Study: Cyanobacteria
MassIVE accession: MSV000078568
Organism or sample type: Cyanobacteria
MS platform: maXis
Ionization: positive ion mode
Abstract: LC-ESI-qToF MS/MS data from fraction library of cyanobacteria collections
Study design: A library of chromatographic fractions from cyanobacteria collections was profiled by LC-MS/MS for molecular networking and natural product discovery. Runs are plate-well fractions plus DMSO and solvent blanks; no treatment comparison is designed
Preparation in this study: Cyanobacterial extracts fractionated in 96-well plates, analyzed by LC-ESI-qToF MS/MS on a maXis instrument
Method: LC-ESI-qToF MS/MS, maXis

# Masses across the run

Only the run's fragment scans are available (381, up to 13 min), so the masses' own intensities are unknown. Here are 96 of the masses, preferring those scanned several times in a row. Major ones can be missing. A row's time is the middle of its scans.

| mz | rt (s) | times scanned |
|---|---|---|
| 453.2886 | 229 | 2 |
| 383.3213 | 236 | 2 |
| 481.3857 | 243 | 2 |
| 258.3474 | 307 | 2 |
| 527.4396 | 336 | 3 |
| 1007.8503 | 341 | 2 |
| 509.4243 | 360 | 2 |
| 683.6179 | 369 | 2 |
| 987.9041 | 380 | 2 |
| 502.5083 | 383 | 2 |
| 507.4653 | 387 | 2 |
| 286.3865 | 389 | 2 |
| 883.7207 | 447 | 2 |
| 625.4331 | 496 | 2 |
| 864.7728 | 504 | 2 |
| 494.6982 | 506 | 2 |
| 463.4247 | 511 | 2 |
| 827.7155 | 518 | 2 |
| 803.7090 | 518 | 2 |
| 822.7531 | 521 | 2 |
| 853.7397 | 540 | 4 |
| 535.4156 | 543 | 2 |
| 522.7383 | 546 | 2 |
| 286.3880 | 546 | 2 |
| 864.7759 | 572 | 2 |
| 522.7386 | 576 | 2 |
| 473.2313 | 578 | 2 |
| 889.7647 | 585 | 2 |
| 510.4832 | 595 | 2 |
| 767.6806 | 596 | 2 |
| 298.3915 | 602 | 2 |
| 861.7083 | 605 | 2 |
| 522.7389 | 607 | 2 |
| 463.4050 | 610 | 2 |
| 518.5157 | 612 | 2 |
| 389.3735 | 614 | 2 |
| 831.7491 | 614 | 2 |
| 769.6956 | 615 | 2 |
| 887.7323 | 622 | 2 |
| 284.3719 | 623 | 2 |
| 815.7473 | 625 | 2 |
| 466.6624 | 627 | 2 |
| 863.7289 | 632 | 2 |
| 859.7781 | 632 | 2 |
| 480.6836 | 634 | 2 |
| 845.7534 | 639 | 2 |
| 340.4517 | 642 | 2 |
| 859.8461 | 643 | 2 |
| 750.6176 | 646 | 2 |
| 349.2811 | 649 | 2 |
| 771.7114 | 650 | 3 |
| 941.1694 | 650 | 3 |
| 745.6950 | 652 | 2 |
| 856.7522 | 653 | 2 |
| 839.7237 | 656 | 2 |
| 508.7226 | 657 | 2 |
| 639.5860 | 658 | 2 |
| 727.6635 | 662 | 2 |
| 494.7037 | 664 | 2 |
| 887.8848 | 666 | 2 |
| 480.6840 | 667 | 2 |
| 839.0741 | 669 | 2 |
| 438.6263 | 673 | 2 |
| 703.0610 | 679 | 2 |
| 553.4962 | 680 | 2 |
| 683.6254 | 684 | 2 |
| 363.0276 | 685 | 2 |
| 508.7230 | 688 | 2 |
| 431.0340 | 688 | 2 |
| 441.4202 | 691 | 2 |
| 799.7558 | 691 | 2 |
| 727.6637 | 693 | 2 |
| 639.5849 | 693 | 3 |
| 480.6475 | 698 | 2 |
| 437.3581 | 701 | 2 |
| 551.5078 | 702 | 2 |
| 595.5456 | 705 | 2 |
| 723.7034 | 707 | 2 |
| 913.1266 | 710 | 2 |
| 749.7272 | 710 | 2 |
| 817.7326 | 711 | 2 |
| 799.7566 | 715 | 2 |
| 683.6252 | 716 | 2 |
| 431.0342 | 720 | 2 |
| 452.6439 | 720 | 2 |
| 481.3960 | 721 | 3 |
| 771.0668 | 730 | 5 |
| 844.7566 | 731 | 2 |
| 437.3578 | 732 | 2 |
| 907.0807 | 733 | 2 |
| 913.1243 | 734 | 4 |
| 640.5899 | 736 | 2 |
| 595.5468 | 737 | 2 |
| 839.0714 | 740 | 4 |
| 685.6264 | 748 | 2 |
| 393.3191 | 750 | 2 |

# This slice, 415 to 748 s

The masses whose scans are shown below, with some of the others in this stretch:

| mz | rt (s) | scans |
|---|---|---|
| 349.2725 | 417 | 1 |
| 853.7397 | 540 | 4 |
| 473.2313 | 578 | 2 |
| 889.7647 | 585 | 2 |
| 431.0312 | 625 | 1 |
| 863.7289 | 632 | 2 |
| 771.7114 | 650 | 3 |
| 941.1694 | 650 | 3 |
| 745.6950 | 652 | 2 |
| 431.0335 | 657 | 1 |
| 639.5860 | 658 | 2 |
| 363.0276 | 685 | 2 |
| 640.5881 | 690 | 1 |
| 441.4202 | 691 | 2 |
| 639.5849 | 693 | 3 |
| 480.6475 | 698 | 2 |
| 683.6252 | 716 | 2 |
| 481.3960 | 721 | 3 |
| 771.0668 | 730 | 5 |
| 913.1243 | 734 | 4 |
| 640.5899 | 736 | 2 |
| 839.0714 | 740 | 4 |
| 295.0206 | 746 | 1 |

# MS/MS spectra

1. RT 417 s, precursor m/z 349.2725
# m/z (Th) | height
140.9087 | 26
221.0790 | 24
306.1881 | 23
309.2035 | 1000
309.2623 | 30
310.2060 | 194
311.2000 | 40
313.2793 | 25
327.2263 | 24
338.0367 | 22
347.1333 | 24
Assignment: Tentative composition C20H38NaO3+. Another ion of the same compound would help confirm this. Some main peaks are unassigned, so the spectrum may be mixed.

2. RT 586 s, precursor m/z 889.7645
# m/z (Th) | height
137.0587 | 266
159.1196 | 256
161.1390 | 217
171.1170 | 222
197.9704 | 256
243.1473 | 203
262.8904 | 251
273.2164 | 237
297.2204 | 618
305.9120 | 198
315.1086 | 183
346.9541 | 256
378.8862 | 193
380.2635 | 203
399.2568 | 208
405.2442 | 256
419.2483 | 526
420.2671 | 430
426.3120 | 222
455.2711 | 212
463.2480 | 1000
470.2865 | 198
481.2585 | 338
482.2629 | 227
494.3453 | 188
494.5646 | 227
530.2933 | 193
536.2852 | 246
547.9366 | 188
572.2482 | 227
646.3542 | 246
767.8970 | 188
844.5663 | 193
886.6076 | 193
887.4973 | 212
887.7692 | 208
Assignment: Tentative composition C59H101O5+.

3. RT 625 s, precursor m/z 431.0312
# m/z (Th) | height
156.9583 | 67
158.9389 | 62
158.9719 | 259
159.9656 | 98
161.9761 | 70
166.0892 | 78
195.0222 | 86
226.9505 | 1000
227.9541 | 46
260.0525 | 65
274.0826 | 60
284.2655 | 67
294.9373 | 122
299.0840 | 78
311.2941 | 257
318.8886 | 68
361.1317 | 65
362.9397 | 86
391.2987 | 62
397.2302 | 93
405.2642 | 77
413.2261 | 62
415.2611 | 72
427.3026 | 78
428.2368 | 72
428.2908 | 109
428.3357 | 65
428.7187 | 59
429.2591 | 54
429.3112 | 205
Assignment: Likely inorganic or metal-containing ion. A better scan would help confirm this. Confidence 0.75.

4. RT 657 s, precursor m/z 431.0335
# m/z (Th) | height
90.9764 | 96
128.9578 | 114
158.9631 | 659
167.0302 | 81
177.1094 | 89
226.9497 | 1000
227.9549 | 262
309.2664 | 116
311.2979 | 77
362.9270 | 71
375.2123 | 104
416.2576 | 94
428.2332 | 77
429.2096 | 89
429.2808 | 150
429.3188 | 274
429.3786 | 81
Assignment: Likely inorganic or metal-containing ion. Confidence 0.80.

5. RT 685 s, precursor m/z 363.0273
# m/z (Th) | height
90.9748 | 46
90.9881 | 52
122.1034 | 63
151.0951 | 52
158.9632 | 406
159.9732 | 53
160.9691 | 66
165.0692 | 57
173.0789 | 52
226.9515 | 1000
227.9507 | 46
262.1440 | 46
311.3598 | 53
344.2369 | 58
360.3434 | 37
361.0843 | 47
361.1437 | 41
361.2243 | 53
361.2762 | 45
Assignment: Likely inorganic or metal-containing ion. Confidence 0.80.

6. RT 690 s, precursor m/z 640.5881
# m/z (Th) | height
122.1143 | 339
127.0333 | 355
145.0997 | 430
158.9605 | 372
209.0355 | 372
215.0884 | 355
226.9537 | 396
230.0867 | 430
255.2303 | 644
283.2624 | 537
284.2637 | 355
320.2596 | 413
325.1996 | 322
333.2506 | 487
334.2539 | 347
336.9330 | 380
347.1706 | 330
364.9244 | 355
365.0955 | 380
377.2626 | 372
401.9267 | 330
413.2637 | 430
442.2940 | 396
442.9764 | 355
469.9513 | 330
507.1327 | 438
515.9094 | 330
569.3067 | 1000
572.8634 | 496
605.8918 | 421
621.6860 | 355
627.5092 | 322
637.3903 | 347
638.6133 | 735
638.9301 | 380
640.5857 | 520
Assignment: Tentative composition C39H78NO5+. A better scan would help confirm this.

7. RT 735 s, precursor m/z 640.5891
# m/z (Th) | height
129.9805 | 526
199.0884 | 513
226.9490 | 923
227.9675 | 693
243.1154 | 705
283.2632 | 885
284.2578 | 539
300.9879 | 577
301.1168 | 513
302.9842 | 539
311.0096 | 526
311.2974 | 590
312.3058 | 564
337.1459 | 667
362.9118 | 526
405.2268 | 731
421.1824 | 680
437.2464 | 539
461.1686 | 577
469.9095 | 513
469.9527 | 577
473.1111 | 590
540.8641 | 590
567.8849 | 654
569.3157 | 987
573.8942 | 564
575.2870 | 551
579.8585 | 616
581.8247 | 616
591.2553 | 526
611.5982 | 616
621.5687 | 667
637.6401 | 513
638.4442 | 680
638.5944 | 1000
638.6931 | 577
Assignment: Tentative composition C39H78NO5+. A better scan would help confirm this.

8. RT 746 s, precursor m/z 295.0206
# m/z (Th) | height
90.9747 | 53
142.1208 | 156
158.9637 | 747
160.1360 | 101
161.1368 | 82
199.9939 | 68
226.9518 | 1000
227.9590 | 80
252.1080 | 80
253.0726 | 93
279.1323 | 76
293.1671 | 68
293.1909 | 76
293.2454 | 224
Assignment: Likely inorganic or metal-containing ion. Confidence 0.80.

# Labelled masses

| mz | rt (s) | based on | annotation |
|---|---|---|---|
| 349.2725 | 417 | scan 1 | tentatively C20H38NaO3+ (the spectrum may be mixed) |
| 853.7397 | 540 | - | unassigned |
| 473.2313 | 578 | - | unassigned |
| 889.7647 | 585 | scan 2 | tentatively C59H101O5+ |
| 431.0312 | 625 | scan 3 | probably an inorganic or metal-containing ion |
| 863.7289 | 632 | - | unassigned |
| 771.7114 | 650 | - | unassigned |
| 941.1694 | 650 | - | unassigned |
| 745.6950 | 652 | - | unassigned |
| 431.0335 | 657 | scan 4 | probably an inorganic or metal-containing ion |
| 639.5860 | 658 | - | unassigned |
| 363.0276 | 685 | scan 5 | probably an inorganic or metal-containing ion |
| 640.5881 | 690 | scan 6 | tentatively C39H78NO5+ |
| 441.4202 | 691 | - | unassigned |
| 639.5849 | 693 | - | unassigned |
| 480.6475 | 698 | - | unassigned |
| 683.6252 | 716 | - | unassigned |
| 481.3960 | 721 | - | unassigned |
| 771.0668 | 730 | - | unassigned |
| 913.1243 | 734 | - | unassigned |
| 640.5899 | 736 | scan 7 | tentatively C39H78NO5+ |
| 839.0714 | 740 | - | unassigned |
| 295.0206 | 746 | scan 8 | probably an inorganic or metal-containing ion |